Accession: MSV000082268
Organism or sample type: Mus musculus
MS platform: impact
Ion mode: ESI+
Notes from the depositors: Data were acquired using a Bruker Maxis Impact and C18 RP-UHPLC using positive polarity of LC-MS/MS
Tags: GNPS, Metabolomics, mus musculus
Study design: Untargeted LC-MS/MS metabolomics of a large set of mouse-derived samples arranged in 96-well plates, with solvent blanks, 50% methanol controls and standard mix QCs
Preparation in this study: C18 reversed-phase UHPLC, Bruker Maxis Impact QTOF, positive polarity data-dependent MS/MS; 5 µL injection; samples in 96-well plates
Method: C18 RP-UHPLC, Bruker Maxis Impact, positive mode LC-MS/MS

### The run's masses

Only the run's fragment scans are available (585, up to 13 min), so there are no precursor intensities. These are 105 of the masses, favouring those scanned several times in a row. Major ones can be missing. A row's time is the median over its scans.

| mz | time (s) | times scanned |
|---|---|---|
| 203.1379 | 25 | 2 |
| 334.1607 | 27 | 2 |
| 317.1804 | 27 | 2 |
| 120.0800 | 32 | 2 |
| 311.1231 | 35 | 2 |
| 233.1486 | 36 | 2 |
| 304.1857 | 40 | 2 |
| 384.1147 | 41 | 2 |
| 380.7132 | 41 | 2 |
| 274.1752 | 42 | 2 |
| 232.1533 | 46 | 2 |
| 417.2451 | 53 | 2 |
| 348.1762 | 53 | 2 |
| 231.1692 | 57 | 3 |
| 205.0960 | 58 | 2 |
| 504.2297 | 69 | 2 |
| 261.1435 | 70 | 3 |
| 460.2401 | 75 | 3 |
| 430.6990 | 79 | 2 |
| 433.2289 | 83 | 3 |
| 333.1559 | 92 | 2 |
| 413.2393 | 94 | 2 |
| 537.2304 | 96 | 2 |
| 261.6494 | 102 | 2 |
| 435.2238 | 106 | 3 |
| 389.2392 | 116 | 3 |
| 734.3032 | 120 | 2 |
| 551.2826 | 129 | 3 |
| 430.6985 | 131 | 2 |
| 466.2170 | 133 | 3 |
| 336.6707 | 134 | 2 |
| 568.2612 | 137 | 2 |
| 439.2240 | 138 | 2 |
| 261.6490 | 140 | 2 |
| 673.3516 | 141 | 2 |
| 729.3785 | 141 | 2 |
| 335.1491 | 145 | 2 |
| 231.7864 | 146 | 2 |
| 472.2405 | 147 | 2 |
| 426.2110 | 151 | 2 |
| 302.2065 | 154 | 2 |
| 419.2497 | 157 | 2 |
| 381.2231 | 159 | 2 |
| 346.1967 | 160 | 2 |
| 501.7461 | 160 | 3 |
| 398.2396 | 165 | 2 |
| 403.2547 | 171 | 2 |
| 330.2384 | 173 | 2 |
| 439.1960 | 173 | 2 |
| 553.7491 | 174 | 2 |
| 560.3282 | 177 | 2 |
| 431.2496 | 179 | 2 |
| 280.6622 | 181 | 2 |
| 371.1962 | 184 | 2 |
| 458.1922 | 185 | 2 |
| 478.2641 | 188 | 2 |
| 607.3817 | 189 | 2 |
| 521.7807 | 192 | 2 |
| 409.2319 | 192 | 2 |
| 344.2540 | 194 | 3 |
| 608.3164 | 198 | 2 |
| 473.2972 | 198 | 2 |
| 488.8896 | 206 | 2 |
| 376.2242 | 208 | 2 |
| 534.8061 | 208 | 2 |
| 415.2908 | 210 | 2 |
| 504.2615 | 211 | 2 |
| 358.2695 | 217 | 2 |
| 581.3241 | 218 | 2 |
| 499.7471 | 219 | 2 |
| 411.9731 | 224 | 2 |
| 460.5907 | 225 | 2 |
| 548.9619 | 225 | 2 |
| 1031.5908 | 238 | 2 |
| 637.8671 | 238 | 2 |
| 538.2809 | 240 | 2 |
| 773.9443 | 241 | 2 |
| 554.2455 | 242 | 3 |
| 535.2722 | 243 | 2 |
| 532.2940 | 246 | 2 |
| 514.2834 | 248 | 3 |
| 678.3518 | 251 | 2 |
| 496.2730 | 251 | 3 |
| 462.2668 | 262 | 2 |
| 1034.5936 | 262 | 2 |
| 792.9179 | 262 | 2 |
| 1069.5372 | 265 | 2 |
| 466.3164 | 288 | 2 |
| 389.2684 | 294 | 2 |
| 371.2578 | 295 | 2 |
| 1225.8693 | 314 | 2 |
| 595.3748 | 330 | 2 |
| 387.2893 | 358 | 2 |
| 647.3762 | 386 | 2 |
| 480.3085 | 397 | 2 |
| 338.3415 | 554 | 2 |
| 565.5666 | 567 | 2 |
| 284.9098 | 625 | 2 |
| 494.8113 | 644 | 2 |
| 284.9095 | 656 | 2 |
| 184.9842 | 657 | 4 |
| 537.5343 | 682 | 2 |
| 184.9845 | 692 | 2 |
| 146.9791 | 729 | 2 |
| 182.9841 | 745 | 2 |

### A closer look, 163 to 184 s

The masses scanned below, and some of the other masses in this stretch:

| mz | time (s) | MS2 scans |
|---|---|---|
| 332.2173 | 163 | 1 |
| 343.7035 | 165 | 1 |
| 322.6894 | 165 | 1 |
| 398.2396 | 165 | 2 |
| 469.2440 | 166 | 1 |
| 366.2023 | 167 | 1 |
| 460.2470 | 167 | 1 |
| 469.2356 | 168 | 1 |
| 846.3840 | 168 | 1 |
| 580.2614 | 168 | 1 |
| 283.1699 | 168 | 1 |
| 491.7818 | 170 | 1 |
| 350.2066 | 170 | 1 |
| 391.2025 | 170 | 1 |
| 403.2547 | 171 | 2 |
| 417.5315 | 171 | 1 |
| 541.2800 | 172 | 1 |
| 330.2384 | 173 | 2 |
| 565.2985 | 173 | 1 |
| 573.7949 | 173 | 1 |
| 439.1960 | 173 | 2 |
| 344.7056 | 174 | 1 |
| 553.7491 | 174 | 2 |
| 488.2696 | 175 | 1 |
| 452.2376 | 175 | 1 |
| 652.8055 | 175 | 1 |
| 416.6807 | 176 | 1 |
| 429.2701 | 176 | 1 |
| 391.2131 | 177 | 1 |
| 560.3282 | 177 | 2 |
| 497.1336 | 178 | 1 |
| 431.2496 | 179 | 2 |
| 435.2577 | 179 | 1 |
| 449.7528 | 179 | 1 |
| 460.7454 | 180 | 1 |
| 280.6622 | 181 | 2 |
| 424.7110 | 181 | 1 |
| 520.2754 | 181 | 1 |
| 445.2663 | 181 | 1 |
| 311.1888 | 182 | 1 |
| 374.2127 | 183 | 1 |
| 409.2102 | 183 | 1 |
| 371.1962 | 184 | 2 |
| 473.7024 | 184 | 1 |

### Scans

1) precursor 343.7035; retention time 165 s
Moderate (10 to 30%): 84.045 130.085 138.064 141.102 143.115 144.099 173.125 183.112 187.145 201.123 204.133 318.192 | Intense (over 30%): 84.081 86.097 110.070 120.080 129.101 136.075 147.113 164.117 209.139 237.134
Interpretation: Small ions: 141.102 C7H13N2O+, 136.075 C8H10NO+, 110.070 C5H8N3+, 86.097 C5H12N+. Often a marker: 136.075 (tyrosine immonium), 110.070 (histidine immonium), 86.097 (leucine or isoleucine immonium); isomers are possible. Formula: undetermined. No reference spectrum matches.

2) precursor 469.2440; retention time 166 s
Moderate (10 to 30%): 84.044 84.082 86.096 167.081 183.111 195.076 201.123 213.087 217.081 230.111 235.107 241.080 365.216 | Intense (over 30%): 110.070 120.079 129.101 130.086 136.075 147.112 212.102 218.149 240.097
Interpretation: Small ions: 167.081 C8H11N2O2+, 147.112 C6H15N2O2+, 136.075 C8H10NO+, 110.070 C5H8N3+, 86.096 C5H12N+, 84.044 C4H6NO+. Often a marker: 136.075 (tyrosine immonium), 110.070 (histidine immonium), 86.096 (leucine or isoleucine immonium); isomers are possible. Tentative formulas, best first: C25H33N4O5+ 0.09. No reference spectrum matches.

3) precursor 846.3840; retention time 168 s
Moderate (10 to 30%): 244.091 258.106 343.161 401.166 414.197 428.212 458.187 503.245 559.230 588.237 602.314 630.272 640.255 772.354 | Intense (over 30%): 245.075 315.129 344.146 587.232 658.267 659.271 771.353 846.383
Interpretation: Ion formula probably C34H56N9O16+.
Peak assignments: 244.091 = C9H14N3O5+; 245.075 = C9H13N2O6+; 258.106 = C10H16N3O5+; 401.166 = C17H21N8O4+; 771.353 = C28H53N9O16+•; 846.383 = C34H56N9O16+ (precursor)

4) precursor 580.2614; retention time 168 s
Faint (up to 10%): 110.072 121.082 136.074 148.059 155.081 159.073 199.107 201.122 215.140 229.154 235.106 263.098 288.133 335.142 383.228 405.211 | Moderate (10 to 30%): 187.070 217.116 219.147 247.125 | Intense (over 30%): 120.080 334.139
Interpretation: Ion C26H38N5O10+, likely [M+H]+ of C26H37N5O10; structure open. Class: Polypeptides.
Peak assignments: 136.074 = C8H10NO+; 148.059 = C5H10NO4+; 155.081 = C7H11N2O2+; 187.070 = C7H11N2O4+; 199.107 = C9H15N2O3+; 201.122 = C9H17N2O3+; 219.147 = C11H17N5+•; 229.154 = C11H21N2O3+; 235.106 = C12H15N2O3+; 288.133 = C15H18N3O3+
Possible structures for C26H37N5O10 [M+H]+ (probability): CC(N)C(=O)NC(CC(=O)O)C(=O)NC(Cc1ccccc1)C(=O)NC(C(=O)NC(CCC(=O)O)C(=O)O)C(C)C (in silico): 0.16; none of these: 0.84

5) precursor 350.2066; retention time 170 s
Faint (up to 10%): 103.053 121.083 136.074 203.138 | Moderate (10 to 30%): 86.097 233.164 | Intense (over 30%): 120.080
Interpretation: Ion C18H28N3O4+, likely [M+H]+ of C18H27N3O4; structure open.
Peak assignments: 86.097 = C5H12N+; 203.138 = C9H19N2O3+ loss of C9H9NO; 233.164 = C14H21N2O+ loss of C4H7NO3
Possible structures for C18H27N3O4 [M+H]+ (probability): Phe-Leu-Ala, CC(C)CC(NC(=O)C(N)Cc1ccccc1)C(=O)NC(C)C(=O)O: 0.14; Phe-Ala-Ile, CCC(C)C(NC(=O)C(C)NC(=O)C(N)Cc1ccccc1)C(=O)O: 0.07; Phe-Ile-Ala, CCC(C)C(NC(=O)C(N)Cc1ccccc1)C(=O)NC(C)C(=O)O: 0.06; none of these: 0.73

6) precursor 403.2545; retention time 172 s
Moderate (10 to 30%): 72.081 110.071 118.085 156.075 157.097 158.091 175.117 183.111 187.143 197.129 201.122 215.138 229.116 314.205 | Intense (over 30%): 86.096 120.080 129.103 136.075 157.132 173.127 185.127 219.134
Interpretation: Ion C18H35N4O6+, likely [M+H]+ of C18H34N4O6; structure open. Class: Polypeptides.
Peak assignments: 86.096 = C5H12N+; 110.071 = C5H8N3+; 118.085 = C5H12NO2+; 136.075 = C8H10NO+; 156.075 = C6H10N3O2+; 157.097 = C7H13N2O2+; 157.132 = C8H17N2O+; 158.091 = C6H12N3O2+; 173.127 = C8H17N2O2+; 183.111 = C9H15N2O2+; 185.127 = C9H17N2O2+; 187.143 = C9H19N2O2+; 201.122 = C9H17N2O3+; 215.138 = C10H19N2O3+ loss of C8H16N2O3; 219.134 = C9H19N2O4+ loss of C9H16N2O2; 229.116 = C10H17N2O4+ loss of C8H18N2O2; 314.205 = C15H28N3O4+ loss of C3H7NO2
Possible structures for C18H34N4O6 [M+H]+ (probability): CC(C)CC(NC(=O)C(C)N)C(=O)NC(C(=O)NC(C(=O)O)C(C)C)C(C)O (in silico): 0.08; CCC(C)C(NC(=O)C(C)N)C(=O)NC(C(=O)NC(C(=O)O)C(C)C)C(C)O (in silico): 0.04; none of these: 0.88

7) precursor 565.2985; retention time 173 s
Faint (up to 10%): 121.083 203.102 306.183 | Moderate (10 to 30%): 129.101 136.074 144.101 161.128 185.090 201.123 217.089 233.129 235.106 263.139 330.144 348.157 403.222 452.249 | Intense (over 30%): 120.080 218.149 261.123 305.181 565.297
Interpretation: Small ions: 144.101 C7H14NO2+. Formula: undetermined. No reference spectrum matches.

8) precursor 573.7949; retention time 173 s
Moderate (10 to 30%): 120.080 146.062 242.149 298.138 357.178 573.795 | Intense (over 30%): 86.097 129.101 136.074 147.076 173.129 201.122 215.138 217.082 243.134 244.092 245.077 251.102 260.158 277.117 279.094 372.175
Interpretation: Formula: undetermined. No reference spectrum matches.

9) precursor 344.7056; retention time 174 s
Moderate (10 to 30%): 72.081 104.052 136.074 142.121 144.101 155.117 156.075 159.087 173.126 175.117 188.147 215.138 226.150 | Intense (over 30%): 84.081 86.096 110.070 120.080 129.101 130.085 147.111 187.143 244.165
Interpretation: Small ions: 130.085 C6H12NO2+, 110.070 C5H8N3+, 86.096 C5H12N+, 72.081 C4H10N+. Often a marker: 110.070 (histidine immonium), 86.096 (leucine or isoleucine immonium); isomers are possible. Formula: undetermined. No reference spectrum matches.

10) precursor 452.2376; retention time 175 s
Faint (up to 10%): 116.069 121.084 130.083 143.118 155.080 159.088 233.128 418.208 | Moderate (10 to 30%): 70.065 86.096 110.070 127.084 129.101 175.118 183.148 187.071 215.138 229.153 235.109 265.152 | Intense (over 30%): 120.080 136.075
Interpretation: Small ions: 143.118 C7H15N2O+, 136.075 C8H10NO+, 110.070 C5H8N3+, 86.096 C5H12N+, 70.065 C4H8N+. Often a marker: 136.075 (tyrosine immonium), 110.070 (histidine immonium), 86.096 (leucine or isoleucine immonium); isomers are possible. Formula: undetermined. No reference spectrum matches.

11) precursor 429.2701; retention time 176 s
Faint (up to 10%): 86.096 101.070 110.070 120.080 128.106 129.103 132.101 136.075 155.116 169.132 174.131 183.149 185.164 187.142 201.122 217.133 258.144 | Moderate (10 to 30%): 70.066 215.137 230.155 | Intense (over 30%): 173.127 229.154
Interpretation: Ion C20H37N4O6+, likely [M+H]+ of C20H36N4O6; structure open.
Peak assignments: 70.066 = C4H8N+; 86.096 = C5H12N+; 110.070 = C5H8N3+; 128.106 = C7H14NO+; 132.101 = C6H14NO2+; 136.075 = C8H10NO+; 169.132 = C9H17N2O+; 173.127 = C8H17N2O2+; 183.149 = C10H19N2O+; 185.164 = C10H21N2O+; 201.122 = C9H17N2O3+; 215.137 = C10H19N2O3+; 217.133 = C13H17N2O+; 229.154 = C11H21N2O3+

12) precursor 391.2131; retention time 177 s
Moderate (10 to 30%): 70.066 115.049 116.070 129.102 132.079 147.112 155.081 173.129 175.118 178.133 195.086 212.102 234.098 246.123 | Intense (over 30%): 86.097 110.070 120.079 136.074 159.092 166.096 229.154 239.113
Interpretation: Small ions: 166.096 C8H12N3O+, 155.081 C7H11N2O2+, 147.112 C6H15N2O2+, 116.070 C5H10NO2+, 115.049 C4H7N2O2+, 110.070 C5H8N3+, 86.097 C5H12N+. Often a marker: 110.070 (histidine immonium), 86.097 (leucine or isoleucine immonium); isomers are possible. Formula: undetermined. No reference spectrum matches.

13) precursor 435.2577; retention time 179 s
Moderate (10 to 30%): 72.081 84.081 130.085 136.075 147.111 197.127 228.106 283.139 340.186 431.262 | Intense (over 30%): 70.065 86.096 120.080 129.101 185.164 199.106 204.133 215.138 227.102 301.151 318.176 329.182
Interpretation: Small ions: 147.111 C6H15N2O2+, 86.096 C5H12N+, 84.081 C5H10N+, 70.065 C4H8N+. Often a marker: 86.096 (leucine or isoleucine immonium), 84.081 (lysine or pipecolate immonium), 70.065 (proline immonium); isomers are possible. Formula: undetermined. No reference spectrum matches.

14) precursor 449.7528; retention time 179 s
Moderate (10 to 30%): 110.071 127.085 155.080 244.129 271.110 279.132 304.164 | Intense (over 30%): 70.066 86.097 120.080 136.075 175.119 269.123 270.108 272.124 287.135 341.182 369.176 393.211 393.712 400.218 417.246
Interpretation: Small ions: 136.075 C8H10NO+. Often a marker: 136.075 (tyrosine immonium); isomers are possible. Formula: undetermined. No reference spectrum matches.

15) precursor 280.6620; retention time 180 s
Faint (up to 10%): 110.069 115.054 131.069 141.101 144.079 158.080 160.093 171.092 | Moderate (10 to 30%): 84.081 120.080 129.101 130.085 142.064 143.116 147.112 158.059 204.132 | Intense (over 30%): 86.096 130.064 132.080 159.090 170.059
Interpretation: Formula: undetermined. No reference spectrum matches.

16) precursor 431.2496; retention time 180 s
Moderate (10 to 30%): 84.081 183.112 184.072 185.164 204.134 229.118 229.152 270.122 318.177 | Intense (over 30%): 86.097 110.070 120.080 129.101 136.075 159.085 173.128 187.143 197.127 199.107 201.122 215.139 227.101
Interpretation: Ion C19H35N4O7+, likely [M+H]+ of C19H34N4O7; structure open. A better scan would help confirm this.
Peak assignments: 84.081 = C5H10N+; 86.097 = C5H12N+; 110.070 = C5H8N3+; 136.075 = C8H10NO+; 173.128 = C8H17N2O2+; 183.112 = C9H15N2O2+; 185.164 = C10H21N2O+; 187.143 = C9H19N2O2+; 197.127 = C10H17N2O2+; 199.107 = C9H15N2O3+; 201.122 = C9H17N2O3+; 204.134 = C8H18N3O3+; 227.101 = C10H15N2O4+; 229.118 = C10H17N2O4+; 270.122 = C17H18O3+•

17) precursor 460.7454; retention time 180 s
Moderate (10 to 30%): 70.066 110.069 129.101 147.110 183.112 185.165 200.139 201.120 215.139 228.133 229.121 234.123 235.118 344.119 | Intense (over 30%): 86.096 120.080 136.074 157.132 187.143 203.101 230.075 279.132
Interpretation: Small ions: 86.096 C5H12N+. Often a marker: 86.096 (leucine or isoleucine immonium); isomers are possible. Formula: undetermined. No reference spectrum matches.

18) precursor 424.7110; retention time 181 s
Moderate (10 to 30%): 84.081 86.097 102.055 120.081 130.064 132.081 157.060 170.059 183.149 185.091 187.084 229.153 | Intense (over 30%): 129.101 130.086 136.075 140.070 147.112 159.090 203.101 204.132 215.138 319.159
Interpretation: Small ions: 157.060 C6H9N2O3+, 140.070 C7H10NO2+, 130.086 C6H12NO2+, 130.064 C9H8N+, 102.055 C4H8NO2+. Often a marker: 130.064 (indole methylene); isomers are possible. Formula: undetermined. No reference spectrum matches.

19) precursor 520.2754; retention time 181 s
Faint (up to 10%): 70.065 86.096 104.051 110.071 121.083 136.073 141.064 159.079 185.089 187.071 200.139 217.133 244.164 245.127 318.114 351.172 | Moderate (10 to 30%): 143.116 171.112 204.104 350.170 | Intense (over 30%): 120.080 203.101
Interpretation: Ion C25H38N5O7+, likely [M+H]+ of C25H37N5O7; structure open. Class: Polypeptides.
Peak assignments: 70.065 = C4H8N+; 86.096 = C5H12N+; 110.071 = C5H8N3+; 143.116 = C7H15N2O+; 159.079 = C11H11O+; 171.112 = C8H15N2O2+; 187.071 = C7H11N2O4+; 203.101 = C8H15N2O4+; 217.133 = C13H17N2O+; 245.127 = C14H17N2O2+

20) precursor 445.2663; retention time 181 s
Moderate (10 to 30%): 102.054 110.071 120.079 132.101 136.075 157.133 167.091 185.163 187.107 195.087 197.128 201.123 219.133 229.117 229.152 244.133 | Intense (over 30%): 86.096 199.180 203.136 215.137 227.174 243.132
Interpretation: Ion C20H37N4O7+, likely [M+H]+ of C20H36N4O7; structure open.
Peak assignments: 86.096 = C5H12N+; 102.054 = C4H8NO2+; 110.071 = C5H8N3+; 132.101 = C6H14NO2+; 136.075 = C8H10NO+; 157.133 = C8H17N2O+; 185.163 = C10H21N2O+; 187.107 = C8H15N2O3+; 195.087 = C8H11N4O2+; 197.128 = C10H17N2O2+; 201.123 = C9H17N2O3+; 215.137 = C10H19N2O3+; 219.133 = C9H19N2O4+; 227.174 = C12H23N2O2+; 229.117 = C10H17N2O4+; 229.152 = C11H21N2O3+; 243.132 = C11H19N2O4+; 244.133 = C15H18NO2+

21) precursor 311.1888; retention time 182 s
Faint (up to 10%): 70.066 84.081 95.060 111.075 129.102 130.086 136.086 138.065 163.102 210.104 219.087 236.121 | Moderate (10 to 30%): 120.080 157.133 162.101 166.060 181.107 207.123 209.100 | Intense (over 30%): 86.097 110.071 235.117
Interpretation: Small ions: 162.101 C9H12N3+, 157.133 C8H17N2O+, 138.065 C6H8N3O+, 136.086 C7H10N3+, 110.071 C5H8N3+, 86.097 C5H12N+. Often a marker: 110.071 (histidine immonium), 86.097 (leucine or isoleucine immonium); isomers are possible. Formula: undetermined. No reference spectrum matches.

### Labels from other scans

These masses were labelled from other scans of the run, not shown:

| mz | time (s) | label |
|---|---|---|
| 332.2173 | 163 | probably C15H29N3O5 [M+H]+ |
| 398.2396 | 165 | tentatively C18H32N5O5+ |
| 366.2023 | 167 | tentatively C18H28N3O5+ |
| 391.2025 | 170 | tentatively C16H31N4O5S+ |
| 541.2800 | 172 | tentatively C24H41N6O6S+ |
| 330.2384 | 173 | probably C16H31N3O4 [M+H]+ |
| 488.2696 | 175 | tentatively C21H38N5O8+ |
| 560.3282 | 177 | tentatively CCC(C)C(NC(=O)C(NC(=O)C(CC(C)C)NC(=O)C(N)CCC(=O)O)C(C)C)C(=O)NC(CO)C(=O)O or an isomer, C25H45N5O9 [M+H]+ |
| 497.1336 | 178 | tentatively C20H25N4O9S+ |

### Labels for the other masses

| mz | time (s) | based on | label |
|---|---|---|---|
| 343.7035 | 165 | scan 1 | unknown |
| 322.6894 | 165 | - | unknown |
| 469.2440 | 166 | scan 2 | unknown |
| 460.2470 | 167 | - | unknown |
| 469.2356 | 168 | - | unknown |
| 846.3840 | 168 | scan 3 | tentatively C34H56N9O16+ |
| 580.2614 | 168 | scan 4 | probably C26H37N5O10 [M+H]+ |
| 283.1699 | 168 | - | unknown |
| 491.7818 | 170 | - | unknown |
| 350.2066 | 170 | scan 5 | probably C18H27N3O4 [M+H]+ |
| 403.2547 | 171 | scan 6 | probably C18H34N4O6 [M+H]+ |
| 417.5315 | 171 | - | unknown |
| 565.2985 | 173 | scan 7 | unknown |
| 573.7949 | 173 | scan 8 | unknown |
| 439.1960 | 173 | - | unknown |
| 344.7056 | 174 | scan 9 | unknown |
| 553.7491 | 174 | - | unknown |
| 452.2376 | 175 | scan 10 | unknown |
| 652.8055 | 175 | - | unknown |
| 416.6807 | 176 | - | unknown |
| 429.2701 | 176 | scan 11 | probably C20H36N4O6 [M+H]+ |
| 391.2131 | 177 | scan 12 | unknown |
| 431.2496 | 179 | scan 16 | probably C19H34N4O7 [M+H]+ |
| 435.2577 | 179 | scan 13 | unknown |
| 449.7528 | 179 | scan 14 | unknown |
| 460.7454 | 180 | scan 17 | unknown |
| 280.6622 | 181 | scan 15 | unknown |
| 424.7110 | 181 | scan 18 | unknown |
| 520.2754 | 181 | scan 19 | probably C25H37N5O7 [M+H]+ |
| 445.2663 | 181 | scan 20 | probably C20H36N4O7 [M+H]+ |
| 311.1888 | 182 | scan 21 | unknown |
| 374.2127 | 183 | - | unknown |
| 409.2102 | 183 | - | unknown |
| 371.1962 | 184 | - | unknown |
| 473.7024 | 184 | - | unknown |